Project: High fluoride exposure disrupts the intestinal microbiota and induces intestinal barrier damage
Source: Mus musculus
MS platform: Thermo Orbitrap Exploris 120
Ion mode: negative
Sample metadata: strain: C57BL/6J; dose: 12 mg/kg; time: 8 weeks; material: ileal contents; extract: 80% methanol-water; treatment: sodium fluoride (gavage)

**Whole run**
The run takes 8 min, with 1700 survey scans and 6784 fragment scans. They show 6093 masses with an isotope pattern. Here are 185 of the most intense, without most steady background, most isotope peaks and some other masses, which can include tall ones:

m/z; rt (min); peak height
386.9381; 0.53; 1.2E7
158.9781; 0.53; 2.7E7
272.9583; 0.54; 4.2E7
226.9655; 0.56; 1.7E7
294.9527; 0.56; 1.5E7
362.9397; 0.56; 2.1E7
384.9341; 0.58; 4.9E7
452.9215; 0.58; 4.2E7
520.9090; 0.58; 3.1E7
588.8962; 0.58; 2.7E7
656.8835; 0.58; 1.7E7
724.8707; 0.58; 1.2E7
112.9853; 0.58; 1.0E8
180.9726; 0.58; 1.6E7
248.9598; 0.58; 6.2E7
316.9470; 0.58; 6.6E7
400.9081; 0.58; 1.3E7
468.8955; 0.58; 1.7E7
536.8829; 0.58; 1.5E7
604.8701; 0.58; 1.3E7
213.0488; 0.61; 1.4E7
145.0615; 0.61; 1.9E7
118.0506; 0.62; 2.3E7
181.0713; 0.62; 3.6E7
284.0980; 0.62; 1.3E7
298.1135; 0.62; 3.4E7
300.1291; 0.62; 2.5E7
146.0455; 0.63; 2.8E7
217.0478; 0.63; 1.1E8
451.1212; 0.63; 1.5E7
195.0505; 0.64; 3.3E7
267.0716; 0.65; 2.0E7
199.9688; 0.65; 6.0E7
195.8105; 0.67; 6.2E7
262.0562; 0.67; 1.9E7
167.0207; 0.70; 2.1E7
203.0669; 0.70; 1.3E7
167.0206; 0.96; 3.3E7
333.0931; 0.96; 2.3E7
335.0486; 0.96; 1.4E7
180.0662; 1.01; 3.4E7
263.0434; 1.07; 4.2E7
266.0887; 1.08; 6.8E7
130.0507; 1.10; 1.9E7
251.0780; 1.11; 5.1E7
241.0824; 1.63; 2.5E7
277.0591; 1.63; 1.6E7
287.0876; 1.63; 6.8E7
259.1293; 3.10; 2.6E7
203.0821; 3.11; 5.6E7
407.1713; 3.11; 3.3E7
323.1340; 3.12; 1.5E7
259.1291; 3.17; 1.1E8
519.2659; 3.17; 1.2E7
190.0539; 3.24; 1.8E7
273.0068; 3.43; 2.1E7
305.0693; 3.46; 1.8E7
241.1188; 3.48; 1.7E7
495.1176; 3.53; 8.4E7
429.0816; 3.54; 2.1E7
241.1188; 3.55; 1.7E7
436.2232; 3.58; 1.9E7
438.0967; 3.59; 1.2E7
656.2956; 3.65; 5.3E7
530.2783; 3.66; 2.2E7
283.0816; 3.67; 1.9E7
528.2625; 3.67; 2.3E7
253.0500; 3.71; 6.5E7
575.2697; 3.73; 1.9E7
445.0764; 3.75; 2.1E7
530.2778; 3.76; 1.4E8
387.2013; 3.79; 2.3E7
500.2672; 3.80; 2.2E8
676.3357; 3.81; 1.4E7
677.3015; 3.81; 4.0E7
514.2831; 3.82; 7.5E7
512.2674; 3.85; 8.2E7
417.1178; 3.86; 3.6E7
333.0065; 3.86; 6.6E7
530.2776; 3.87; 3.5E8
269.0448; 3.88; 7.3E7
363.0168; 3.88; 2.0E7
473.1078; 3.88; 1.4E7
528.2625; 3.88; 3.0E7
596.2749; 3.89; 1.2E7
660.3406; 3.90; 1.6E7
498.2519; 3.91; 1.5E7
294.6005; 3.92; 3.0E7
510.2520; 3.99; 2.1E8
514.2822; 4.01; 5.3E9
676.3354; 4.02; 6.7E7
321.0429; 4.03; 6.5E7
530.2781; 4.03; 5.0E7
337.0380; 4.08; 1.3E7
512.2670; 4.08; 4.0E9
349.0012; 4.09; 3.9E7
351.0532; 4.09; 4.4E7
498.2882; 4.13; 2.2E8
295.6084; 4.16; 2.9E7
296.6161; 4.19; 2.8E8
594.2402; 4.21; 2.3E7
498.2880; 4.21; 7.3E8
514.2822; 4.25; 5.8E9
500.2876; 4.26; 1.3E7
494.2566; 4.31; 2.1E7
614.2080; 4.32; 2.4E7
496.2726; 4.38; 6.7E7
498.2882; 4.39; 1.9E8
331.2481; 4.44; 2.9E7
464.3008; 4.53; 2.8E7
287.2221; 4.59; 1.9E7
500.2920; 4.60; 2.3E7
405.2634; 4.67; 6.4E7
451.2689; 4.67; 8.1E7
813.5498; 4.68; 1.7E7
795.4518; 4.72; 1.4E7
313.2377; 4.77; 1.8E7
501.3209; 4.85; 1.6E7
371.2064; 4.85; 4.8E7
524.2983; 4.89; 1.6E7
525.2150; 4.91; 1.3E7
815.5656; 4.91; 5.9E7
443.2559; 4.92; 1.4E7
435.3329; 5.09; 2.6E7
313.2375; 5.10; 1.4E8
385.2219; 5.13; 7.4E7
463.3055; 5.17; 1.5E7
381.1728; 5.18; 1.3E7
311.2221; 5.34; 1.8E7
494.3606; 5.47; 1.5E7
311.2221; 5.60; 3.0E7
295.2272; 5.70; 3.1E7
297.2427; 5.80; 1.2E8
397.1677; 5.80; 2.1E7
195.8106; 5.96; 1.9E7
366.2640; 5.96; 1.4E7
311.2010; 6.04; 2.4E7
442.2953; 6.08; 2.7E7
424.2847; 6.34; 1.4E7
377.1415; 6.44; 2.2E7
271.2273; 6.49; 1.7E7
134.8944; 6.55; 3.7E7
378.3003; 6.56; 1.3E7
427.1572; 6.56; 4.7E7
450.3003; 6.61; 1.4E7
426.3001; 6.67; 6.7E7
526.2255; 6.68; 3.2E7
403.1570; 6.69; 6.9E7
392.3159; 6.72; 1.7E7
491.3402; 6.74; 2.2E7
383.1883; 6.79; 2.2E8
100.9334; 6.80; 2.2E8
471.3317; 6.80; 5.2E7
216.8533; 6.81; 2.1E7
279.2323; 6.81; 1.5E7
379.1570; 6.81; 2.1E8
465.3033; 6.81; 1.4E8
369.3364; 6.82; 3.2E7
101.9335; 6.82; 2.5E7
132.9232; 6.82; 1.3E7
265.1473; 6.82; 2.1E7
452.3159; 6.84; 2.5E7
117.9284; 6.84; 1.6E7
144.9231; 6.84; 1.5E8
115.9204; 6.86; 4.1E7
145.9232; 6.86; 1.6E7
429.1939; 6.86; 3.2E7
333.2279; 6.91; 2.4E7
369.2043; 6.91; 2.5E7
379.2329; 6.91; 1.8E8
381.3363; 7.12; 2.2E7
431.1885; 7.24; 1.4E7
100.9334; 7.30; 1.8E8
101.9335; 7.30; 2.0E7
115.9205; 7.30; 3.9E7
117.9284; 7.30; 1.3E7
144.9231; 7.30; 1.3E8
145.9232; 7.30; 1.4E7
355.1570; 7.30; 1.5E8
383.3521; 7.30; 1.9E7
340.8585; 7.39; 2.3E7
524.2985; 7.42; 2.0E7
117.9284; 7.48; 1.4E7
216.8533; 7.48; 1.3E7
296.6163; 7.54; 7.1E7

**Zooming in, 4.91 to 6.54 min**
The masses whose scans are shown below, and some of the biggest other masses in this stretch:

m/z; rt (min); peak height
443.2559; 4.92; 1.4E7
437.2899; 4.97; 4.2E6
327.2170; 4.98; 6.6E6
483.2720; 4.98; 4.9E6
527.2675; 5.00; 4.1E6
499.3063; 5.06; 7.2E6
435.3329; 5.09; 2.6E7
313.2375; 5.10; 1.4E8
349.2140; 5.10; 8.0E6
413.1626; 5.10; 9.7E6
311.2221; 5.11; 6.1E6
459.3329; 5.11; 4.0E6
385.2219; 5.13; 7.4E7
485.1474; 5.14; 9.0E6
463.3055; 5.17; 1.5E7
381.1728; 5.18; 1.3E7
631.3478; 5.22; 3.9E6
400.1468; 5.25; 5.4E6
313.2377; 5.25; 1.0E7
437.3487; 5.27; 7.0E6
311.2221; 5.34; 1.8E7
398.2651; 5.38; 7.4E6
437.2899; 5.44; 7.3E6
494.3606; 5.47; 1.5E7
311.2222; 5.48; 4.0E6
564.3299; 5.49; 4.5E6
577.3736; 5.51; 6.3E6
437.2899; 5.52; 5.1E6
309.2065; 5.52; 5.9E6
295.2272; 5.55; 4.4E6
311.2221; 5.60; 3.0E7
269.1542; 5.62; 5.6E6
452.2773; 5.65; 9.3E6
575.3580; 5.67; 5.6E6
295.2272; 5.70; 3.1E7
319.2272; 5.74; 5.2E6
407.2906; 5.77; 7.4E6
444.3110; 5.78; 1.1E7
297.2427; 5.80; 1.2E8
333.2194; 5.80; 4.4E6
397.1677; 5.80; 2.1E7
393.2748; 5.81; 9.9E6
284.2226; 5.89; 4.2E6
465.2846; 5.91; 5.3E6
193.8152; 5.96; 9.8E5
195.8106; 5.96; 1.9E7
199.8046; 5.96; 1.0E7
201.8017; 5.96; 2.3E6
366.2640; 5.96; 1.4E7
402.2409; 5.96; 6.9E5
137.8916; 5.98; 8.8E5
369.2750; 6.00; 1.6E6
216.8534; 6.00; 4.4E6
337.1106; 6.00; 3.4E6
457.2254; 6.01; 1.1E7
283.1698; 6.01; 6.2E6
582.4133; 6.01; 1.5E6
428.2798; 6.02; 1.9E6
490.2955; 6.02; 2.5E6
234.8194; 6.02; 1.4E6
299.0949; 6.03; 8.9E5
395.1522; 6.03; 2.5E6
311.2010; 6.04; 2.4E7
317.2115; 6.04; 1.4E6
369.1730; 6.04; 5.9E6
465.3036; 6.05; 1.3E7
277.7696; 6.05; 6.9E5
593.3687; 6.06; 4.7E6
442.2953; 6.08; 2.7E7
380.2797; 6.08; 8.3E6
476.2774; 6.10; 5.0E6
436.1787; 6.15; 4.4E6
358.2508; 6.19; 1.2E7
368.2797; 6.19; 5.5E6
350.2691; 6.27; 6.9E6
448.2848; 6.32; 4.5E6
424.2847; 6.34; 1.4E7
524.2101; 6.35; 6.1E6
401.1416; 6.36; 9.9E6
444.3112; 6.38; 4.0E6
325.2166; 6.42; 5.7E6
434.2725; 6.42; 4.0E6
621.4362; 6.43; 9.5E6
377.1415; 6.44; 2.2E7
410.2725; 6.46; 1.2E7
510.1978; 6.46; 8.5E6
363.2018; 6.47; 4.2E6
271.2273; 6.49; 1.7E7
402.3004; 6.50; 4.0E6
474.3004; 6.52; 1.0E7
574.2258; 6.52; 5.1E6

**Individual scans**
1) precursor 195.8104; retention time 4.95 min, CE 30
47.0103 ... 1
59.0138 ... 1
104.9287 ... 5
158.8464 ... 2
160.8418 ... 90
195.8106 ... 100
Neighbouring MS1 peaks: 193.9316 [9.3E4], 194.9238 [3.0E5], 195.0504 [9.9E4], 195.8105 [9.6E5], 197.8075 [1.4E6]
Likely inorganic or metal-containing ion. A better scan would help confirm this.

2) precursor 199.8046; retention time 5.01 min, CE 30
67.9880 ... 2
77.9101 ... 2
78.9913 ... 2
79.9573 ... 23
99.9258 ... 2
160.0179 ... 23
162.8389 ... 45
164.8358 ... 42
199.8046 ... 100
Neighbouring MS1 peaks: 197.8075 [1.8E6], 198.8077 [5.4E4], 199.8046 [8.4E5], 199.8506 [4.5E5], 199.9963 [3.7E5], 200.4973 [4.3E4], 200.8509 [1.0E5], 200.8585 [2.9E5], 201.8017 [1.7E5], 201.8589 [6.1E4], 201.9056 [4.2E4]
Likely inorganic or metal-containing ion. The spectrum may be mixed.

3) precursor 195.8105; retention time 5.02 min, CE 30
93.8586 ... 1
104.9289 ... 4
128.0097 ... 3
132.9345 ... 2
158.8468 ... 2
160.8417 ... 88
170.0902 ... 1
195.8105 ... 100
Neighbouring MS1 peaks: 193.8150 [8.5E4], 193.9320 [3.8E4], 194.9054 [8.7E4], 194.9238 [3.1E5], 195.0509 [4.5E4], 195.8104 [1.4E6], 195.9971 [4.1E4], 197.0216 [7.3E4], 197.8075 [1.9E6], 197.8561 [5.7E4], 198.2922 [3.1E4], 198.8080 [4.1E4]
Likely inorganic or metal-containing ion. A better scan would help confirm this.

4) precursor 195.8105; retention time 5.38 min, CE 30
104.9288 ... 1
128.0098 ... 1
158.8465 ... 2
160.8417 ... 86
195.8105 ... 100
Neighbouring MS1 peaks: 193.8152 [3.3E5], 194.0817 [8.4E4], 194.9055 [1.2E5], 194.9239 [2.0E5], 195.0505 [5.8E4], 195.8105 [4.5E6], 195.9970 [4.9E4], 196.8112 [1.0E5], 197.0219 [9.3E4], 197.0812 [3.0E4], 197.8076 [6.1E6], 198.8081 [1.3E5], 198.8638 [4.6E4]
Likely inorganic or metal-containing ion. A better scan would help confirm this.

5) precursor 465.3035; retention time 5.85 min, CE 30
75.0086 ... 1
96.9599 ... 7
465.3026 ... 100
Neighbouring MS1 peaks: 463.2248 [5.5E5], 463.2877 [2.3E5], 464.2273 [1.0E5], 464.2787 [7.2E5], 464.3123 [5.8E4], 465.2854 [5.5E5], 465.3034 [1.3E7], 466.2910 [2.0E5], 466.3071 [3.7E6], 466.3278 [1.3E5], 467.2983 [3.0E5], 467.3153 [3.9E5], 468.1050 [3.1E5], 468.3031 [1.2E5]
[M-H]- of C27H46O4S; a weak lead is cholesterol sulfate, CC(C)CCCC(C)C1CCC2C3CC=C4CC(OS(=O)(=O)O)CCC4(C)C3CCC12C or something close to it. Likely class: Steroids and steroid derivatives. A better scan would help confirm this.
Candidates for C27H46O4S [M-H]-, with the chance of each:
cholesterol sulfate, CC(C)CCCC(C)C1CCC2C3CC=C4CC(OS(=O)(=O)O)CCC4(C)C3CCC12C, p=37%
CC(C)CCCC(C)C1CCC2C3CC=C4C(OS(=O)(=O)O)CCCC4(C)C3CCC12C, p=8%
CC(CCC(C)(C)C)C1CCC2C3CC=C4CC(OS(=O)(=O)O)CCC4(C)C3CCC12C, p=7%
CC(C)CCCC(C)C1CC2C3CC=C4CC(OS(=O)(=O)O)CCC4(C)C3CCC2(C)C1, p=6%
CC(C)CCCC(C)C1CCC2C3CC=C4CCCC(OS(=O)(=O)O)C4(C)C3CCC12C, p=4%
other, p=38%
Peaks:
m/z 465.3026 C27H45O4S- precursor
m/z 96.9599 HO4S-
m/z 75.0086 C2H3O3-

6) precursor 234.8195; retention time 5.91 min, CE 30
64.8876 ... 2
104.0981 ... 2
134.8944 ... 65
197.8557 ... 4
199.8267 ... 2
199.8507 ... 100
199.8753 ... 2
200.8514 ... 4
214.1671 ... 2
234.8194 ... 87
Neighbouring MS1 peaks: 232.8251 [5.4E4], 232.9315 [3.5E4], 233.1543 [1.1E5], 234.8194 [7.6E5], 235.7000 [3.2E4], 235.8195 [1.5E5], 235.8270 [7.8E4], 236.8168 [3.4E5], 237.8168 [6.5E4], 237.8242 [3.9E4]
Likely inorganic or metal-containing ion.

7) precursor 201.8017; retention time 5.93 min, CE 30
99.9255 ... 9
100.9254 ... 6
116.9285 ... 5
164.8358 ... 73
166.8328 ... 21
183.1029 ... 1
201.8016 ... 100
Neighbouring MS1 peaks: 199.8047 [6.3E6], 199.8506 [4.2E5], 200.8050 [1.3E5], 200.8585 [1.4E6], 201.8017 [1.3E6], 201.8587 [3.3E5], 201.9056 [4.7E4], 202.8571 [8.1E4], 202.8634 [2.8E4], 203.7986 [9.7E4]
Likely inorganic or metal-containing ion.

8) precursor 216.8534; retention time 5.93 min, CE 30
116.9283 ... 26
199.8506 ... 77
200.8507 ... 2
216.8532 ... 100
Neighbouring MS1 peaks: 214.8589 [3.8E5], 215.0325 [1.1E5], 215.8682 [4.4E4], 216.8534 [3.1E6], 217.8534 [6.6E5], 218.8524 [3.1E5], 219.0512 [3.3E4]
Likely inorganic or metal-containing ion.

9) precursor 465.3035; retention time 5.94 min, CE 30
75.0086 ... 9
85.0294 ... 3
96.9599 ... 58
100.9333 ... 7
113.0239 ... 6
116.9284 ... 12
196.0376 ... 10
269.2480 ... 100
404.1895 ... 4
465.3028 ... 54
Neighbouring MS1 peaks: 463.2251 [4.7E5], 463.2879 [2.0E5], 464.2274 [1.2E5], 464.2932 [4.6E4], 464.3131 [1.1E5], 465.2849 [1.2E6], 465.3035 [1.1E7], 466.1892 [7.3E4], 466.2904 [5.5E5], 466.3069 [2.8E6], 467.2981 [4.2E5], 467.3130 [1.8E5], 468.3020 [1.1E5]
[M-H]- of C27H46O4S; a weak lead is cholesterol sulfate, CC(C)CCCC(C)C1CCC2C3CC=C4CC(OS(=O)(=O)O)CCC4(C)C3CCC12C or something close to it.
Peaks:
m/z 465.3028 C27H45O4S- precursor
m/z 269.2480 C17H33O2-
m/z 113.0239 C5H5O3-
m/z 96.9599 HO4S-
m/z 75.0086 C2H3O3-

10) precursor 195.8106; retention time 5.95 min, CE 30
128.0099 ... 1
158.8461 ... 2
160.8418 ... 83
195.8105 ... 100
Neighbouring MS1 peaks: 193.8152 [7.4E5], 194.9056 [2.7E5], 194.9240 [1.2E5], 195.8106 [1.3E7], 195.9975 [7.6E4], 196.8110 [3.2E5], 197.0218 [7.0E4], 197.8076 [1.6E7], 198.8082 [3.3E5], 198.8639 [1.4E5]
Likely inorganic or metal-containing ion. A better scan would help confirm this.

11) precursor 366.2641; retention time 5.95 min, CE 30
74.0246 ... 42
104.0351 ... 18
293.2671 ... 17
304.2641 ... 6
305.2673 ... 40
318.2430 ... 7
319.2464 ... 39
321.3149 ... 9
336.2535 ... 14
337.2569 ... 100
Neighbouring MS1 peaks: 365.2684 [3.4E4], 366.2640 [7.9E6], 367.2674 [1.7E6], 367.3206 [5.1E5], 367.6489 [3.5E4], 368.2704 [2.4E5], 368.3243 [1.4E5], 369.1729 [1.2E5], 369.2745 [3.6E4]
Composition C21H36NO4-; not identified further. Much of the strong signal is not assigned to this ion.

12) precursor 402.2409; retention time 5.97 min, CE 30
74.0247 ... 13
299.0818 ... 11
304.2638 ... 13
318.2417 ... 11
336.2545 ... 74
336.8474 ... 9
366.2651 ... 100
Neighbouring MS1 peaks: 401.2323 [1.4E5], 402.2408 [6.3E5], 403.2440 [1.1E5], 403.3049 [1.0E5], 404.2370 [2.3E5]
Tentatively the lipid FA 18:2 amide of serine (C21H37NO4, [M+Cl]-).
Peaks:
m/z 366.2651 C21H36NO4- (loss of HCl)
m/z 336.2545 C20H34NO3- (loss of CH3ClO)
m/z 304.2638 C20H34NO- (loss of CH3ClO3)
m/z 74.0247 C2H4NO2-

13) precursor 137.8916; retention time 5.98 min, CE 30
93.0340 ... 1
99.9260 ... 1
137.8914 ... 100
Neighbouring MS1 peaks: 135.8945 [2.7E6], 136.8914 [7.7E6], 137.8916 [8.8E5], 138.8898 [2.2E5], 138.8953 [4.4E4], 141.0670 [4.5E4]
Likely inorganic or metal-containing ion. A better scan would help confirm this.

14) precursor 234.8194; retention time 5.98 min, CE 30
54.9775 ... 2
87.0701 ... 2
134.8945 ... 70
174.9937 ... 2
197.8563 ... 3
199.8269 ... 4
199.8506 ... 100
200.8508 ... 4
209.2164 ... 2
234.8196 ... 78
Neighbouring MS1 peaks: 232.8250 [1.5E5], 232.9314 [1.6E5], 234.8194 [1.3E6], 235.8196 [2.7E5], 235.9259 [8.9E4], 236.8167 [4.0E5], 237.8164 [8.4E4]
Likely inorganic or metal-containing ion.

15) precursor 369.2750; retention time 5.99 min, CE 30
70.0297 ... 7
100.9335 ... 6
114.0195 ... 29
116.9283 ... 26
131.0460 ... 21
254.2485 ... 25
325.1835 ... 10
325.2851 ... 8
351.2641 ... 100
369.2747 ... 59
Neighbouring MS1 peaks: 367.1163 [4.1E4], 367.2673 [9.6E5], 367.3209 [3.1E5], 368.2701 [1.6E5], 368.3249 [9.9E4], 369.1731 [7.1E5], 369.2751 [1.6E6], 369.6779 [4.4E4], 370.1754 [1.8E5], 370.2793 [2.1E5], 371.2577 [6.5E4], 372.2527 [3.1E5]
Likely 4-amino-2-(hexadecanoylamino)-4-oxobutanoic acid, CCCCCCCCCCCCCCCC(=O)NC(CC(N)=O)C(=O)O or a close isomer (C20H38N2O4, [M-H]-). Likely class: Carboxylic acids and derivatives.
Peaks:
m/z 369.2747 C20H37N2O4- precursor
m/z 351.2641 C20H35N2O3- (loss of H2O)
m/z 325.2851 C19H37N2O2- (loss of CO2)
m/z 254.2485 C16H32NO-
m/z 131.0460 C4H7N2O3-
m/z 114.0195 C4H4NO3-
m/z 70.0297 C3H4NO-

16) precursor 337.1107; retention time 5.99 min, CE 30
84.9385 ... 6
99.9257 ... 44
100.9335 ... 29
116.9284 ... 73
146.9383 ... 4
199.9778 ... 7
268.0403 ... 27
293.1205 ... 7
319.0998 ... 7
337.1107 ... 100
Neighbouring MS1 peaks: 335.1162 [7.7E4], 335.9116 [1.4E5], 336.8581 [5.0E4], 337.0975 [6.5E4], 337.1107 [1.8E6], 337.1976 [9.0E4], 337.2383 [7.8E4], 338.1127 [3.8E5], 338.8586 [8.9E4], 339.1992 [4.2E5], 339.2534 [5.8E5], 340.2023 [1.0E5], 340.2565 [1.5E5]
Precursor loses H2O to 319.0998, CO2 to 293.1205.

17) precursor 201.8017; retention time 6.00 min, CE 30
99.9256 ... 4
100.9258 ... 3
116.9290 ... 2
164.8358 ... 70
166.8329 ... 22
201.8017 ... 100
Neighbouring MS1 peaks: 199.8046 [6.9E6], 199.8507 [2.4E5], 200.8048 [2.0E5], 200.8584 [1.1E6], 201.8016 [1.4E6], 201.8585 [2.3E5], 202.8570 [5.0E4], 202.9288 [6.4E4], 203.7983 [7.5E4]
Likely inorganic or metal-containing ion.

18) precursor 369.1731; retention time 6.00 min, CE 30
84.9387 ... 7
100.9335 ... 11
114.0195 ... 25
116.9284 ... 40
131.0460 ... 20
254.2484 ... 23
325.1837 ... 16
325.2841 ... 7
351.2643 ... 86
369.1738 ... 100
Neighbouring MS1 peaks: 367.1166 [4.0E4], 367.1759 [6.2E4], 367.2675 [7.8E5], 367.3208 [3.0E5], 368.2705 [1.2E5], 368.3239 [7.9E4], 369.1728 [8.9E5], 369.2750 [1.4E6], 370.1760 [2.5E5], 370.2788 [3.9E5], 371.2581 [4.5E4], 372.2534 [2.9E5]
No annotation. The spectrum may be mixed.

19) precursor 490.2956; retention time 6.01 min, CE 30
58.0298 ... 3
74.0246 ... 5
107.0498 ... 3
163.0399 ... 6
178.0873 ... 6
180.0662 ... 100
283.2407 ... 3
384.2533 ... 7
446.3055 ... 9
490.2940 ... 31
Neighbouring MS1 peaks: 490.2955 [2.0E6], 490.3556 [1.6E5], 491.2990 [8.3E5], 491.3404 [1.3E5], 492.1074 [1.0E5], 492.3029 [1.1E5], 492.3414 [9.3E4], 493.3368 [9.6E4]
C31H40NO4-; most likely C31H41NO4 as [M-H]-. No structure assigned. Likely class: Carboxylic acids and derivatives.
Peaks:
m/z 490.2940 C31H40NO4- precursor
m/z 446.3055 C30H40NO2- (loss of CO2)
m/z 384.2533 C24H34NO3-
m/z 180.0662 C9H10NO3-
m/z 178.0873 C10H12NO2-
m/z 163.0399 C9H7O3-
m/z 74.0246 C2H4NO2-

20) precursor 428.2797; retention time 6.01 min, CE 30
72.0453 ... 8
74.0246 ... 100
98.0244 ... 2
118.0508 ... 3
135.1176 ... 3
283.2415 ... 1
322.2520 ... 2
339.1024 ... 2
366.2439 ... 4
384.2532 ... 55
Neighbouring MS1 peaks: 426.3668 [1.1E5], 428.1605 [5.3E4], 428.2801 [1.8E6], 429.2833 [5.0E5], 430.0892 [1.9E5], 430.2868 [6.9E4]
C26H38NO4-; most likely C26H39NO4 as [M-H]-. No structure assigned. Likely class: Carboxylic acids and derivatives.
Peaks:
m/z 384.2532 C24H34NO3- (loss of C2H4O)
m/z 366.2439 C24H32NO2- (loss of C2H6O2)
m/z 74.0246 C2H4NO2-
m/z 72.0453 C3H6NO-

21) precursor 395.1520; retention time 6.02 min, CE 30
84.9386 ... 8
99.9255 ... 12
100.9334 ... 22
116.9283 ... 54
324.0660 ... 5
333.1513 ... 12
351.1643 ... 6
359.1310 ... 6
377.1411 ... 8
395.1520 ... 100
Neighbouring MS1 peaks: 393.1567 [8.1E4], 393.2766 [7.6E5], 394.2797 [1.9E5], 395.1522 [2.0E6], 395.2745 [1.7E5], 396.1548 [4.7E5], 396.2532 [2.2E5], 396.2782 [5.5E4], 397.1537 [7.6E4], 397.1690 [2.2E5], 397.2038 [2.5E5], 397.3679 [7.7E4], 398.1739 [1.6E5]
Precursor loses H2O to 377.1411, 2 H2O to 359.1310.

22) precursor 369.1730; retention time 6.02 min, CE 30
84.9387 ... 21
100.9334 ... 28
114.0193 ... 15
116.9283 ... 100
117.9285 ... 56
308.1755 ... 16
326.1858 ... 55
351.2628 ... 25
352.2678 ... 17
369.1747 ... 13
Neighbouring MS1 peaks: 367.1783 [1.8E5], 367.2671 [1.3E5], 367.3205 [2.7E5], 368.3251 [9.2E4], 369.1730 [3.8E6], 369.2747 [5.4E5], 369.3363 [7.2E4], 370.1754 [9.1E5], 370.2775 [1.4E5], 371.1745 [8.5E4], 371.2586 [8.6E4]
No confident match or formula.

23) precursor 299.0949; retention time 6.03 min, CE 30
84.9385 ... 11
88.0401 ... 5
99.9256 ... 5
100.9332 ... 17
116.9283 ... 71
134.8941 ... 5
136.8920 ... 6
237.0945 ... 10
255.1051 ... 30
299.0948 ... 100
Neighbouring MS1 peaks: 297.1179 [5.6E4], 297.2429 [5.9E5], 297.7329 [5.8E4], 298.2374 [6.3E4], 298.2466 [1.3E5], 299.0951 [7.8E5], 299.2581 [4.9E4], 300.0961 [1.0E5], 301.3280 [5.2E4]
Precursor loses CO2 to 255.1051.

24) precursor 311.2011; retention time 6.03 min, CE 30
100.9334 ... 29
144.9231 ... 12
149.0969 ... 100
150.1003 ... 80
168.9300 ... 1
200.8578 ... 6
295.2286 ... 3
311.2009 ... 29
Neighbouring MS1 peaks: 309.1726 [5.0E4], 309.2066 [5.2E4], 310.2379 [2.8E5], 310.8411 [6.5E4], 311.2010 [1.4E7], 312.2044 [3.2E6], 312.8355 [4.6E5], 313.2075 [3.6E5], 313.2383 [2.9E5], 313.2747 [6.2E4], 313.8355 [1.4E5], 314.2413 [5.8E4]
C21H27O2-; most likely C21H28O2 as [M-H]-. No structure assigned.

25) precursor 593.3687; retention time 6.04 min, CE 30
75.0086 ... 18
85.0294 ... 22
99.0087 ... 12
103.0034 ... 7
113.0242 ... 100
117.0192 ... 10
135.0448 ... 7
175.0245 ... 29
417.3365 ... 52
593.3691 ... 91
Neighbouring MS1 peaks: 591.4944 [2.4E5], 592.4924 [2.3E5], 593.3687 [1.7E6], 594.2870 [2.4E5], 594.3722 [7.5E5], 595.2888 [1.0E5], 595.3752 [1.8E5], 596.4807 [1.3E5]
Composition C33H53O9-; not identified further.
Peaks:
m/z 593.3691 C33H53O9- precursor
m/z 417.3365 C27H45O3-
m/z 175.0245 C6H7O6-
m/z 135.0448 C8H7O2-
m/z 117.0192 C4H5O4-
m/z 113.0242 C5H5O3-
m/z 103.0034 C3H3O4-
m/z 99.0087 C4H3O3-
m/z 85.0294 C4H5O2-
m/z 75.0086 C2H3O3-

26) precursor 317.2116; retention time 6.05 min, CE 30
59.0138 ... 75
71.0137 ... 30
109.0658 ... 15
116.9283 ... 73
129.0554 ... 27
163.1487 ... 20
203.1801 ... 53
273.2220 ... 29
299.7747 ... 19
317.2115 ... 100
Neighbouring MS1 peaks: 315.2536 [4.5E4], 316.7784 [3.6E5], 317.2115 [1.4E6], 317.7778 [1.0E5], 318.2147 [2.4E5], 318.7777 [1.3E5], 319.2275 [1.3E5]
Likely the lipid FA 20:5;O (C20H30O3, [M-H]-).
Peaks:
m/z 317.2115 C20H29O3- precursor
m/z 273.2220 C19H29O- (loss of CO2)
m/z 203.1801 C15H23-
m/z 163.1487 C12H19-
m/z 129.0554 C6H9O3-
m/z 109.0658 C7H9O-
m/z 71.0137 C3H3O2-
m/z 59.0138 C2H3O2-

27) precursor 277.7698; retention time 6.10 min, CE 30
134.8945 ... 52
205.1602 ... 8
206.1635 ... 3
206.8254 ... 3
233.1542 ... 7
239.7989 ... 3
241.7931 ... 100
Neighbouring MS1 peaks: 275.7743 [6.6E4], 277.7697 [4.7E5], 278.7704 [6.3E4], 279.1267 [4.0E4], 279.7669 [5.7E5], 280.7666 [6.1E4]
Likely inorganic or metal-containing ion.

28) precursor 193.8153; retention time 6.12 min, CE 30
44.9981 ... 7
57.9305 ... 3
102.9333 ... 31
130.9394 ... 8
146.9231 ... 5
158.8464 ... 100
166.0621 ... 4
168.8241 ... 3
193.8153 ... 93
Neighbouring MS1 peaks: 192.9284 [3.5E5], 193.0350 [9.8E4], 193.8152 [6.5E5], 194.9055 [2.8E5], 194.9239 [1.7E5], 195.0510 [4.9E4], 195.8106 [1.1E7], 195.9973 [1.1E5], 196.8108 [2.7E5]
Likely inorganic or metal-containing ion.

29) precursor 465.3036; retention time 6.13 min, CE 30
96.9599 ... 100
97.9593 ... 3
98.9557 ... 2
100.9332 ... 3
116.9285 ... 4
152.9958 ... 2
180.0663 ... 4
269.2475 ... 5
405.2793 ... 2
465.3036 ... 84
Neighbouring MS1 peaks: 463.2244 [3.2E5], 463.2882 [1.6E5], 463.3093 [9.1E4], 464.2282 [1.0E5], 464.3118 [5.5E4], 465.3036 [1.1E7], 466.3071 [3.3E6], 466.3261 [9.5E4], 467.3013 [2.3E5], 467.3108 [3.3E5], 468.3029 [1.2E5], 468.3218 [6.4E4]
[M-H]- of C27H46O4S; a weak lead is cholesterol sulfate, CC(C)CCCC(C)C1CCC2C3CC=C4CC(OS(=O)(=O)O)CCC4(C)C3CCC12C or something close to it. Likely class: Steroids and steroid derivatives. A better scan would help confirm this.
Candidates for C27H46O4S [M-H]-, with the chance of each:
cholesterol sulfate, CC(C)CCCC(C)C1CCC2C3CC=C4CC(OS(=O)(=O)O)CCC4(C)C3CCC12C, p=30%
CC(CCC(C)(C)C)C1CCC2C3CC=C4CC(OS(=O)(=O)O)CCC4(C)C3CCC12C, p=3%
other, p=67%
Peaks:
m/z 465.3036 C27H45O4S- precursor
m/z 269.2475 C17H33O2-
m/z 96.9599 HO4S-

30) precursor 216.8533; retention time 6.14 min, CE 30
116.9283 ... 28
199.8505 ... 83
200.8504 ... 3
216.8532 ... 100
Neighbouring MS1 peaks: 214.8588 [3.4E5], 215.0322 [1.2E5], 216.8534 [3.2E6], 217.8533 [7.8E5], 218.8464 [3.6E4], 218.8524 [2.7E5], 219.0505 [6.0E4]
Likely inorganic or metal-containing ion.

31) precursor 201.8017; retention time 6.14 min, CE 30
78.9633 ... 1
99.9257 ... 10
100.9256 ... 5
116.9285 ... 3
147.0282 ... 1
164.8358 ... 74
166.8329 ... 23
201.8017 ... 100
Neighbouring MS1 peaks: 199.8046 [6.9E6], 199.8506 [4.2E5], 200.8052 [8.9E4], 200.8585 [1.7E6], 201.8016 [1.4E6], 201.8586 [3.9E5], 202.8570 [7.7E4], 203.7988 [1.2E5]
Likely inorganic or metal-containing ion.

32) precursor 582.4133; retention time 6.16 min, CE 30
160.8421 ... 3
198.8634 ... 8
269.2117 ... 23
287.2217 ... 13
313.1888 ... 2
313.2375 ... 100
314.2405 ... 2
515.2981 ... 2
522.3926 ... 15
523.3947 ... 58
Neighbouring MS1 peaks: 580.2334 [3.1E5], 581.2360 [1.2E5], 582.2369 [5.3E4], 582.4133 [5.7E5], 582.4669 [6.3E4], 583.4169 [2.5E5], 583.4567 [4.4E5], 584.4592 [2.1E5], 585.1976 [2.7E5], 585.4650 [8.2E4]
C29H61NO8P-; most likely C28H60NO6P as [M+HCOO]-. No structure assigned. A better scan would help confirm this.
Candidates for C28H60NO6P [M+HCOO]-, with the chance of each:
CCCCCCCCCCCCCCCCCCOCC(COP(=O)([O-])OCC[N+](C)(C)C)OCC, p=12%
CC(C)CCCC(C)CCCC(C)CCCC(C)CCC(OP(=O)([O-])OCC[N+](C)(C)C)C(O)CO, p=10%
other, p=78%
Peaks:
m/z 522.3926 C27H57NO6P- (loss of C2H4O2)
m/z 313.2375 C18H33O4-
m/z 287.2217 C16H31O4-
m/z 269.2117 C16H29O3-

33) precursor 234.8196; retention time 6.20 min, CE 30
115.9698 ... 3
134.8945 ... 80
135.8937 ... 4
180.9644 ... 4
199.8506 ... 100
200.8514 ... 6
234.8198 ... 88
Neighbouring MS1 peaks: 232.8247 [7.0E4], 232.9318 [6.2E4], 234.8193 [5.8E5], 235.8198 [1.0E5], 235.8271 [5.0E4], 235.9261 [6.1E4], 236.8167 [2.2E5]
Likely inorganic or metal-containing ion.

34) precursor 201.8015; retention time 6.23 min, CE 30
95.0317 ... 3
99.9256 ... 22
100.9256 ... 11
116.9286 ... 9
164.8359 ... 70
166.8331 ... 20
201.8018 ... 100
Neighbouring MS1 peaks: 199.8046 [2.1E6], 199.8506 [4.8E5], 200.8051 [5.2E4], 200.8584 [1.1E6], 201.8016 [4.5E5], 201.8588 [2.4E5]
Likely inorganic or metal-containing ion.

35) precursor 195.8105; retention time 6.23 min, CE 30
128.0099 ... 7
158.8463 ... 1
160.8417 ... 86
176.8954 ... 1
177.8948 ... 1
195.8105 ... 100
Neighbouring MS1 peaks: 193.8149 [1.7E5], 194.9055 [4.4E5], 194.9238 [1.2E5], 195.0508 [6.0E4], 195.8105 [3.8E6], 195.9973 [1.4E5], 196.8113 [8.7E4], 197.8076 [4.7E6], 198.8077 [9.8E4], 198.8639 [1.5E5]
Likely inorganic or metal-containing ion. A better scan would help confirm this.

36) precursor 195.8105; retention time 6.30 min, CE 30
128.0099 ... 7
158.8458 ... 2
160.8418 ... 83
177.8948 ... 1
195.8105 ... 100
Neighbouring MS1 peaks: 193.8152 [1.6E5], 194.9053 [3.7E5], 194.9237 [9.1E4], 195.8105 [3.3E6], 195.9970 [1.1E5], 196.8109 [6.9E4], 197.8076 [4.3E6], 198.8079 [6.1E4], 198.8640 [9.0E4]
Likely inorganic or metal-containing ion. A better scan would help confirm this.

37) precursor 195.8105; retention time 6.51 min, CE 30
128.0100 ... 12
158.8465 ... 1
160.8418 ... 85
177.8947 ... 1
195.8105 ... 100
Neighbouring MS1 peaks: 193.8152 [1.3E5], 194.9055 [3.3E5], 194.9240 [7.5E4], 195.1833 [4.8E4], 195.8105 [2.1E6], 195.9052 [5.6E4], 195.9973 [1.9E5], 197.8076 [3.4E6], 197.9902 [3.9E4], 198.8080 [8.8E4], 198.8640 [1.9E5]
Likely inorganic or metal-containing ion. A better scan would help confirm this.

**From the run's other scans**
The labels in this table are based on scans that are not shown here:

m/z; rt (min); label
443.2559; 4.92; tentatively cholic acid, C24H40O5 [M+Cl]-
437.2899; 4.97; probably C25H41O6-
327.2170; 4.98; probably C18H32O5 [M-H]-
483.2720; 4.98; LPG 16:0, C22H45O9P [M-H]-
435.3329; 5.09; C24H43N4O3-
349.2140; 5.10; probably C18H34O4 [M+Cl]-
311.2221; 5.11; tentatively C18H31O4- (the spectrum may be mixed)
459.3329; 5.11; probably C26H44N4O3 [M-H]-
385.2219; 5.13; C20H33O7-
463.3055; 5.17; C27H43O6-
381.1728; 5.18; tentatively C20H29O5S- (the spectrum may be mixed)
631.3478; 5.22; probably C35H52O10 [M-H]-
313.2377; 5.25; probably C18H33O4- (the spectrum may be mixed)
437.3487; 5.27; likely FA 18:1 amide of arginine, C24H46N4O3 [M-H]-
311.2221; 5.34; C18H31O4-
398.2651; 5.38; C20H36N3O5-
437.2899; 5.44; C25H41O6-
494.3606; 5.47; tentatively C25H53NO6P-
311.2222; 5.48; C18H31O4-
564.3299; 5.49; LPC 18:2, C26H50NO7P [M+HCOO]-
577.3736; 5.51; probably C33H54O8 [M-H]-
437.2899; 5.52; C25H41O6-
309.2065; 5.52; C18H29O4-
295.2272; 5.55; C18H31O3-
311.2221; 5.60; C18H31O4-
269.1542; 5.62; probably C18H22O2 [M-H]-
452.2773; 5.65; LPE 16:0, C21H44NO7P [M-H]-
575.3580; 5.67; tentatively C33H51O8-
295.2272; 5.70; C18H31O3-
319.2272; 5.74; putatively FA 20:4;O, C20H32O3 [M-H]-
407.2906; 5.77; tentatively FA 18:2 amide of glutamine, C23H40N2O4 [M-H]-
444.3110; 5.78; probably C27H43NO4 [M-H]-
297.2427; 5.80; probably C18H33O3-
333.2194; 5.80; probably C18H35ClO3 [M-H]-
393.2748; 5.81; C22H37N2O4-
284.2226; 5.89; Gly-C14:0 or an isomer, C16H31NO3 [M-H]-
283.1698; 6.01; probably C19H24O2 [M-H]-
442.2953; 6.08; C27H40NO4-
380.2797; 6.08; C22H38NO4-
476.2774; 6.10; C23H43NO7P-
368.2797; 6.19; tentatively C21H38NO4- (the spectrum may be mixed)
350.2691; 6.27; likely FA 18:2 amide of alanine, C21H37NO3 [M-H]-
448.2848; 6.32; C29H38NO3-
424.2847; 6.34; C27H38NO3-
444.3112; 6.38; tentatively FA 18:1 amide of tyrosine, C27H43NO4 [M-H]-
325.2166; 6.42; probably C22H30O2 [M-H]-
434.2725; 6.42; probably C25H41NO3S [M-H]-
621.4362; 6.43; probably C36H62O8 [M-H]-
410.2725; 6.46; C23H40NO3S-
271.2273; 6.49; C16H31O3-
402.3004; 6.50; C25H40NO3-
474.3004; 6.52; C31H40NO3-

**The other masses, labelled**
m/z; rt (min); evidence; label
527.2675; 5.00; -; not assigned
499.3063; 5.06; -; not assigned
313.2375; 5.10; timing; probably [M-H]- of the molecule that gives 349.2140 (C18H34O4)
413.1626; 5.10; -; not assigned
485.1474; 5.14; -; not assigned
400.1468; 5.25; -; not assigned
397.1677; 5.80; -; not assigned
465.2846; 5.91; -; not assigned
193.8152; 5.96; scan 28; probably an inorganic or metal-containing ion
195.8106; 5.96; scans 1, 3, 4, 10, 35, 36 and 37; probably an inorganic or metal-containing ion
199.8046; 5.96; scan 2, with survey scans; probably an isotope peak of 197.8076
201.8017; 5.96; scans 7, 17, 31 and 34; probably an inorganic or metal-containing ion
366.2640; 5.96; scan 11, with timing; probably [M-H]- of the molecule that gives 402.2409 (tentatively FA 18:2 amide of serine)
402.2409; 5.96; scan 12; tentatively FA 18:2 amide of serine, C21H37NO4 [M+Cl]-
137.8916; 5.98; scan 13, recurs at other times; probably an inorganic or metal-containing ion (perhaps background, or a peak's tail)
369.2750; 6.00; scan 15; likely 4-amino-2-(hexadecanoylamino)-4-oxobutanoic acid or an isomer, C20H38N2O4 [M-H]-
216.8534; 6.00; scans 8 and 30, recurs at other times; probably an inorganic or metal-containing ion (perhaps background, or a peak's tail)
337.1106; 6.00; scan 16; not assigned
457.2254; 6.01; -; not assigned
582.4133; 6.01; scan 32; probably C28H60NO6P [M+HCOO]-
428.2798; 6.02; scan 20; probably C26H39NO4 [M-H]-
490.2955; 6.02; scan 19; probably C31H41NO4 [M-H]-
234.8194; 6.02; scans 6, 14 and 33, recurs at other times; probably an inorganic or metal-containing ion (perhaps background, or a peak's tail)
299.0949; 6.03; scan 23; not assigned
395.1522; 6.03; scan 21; not assigned
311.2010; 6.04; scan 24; probably C21H28O2 [M-H]-
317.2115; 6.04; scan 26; likely FA 20:5;O, C20H30O3 [M-H]-
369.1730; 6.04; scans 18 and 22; not assigned
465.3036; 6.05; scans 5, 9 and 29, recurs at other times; tentatively cholesterol sulfate or an isomer, C27H46O4S [M-H]- (perhaps background, or a peak's tail)
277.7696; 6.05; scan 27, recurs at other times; probably an inorganic or metal-containing ion (perhaps background, or a peak's tail)
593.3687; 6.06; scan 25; C33H53O9-
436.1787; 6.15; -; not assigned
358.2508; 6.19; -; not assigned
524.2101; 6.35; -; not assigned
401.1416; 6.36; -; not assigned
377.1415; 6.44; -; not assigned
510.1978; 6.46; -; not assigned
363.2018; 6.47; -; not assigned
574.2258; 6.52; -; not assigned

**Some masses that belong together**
- At 5.10 min, 2 masses probably come from one molecule, C18H34O4: 349.2140 [M+Cl]- and 313.2375 [M-H]-.
- At 5.96 min, 2 masses probably come from one molecule, tentatively FA 18:2 amide of serine (C21H37NO4): 402.2409 [M+Cl]- and 366.2640 [M-H]-.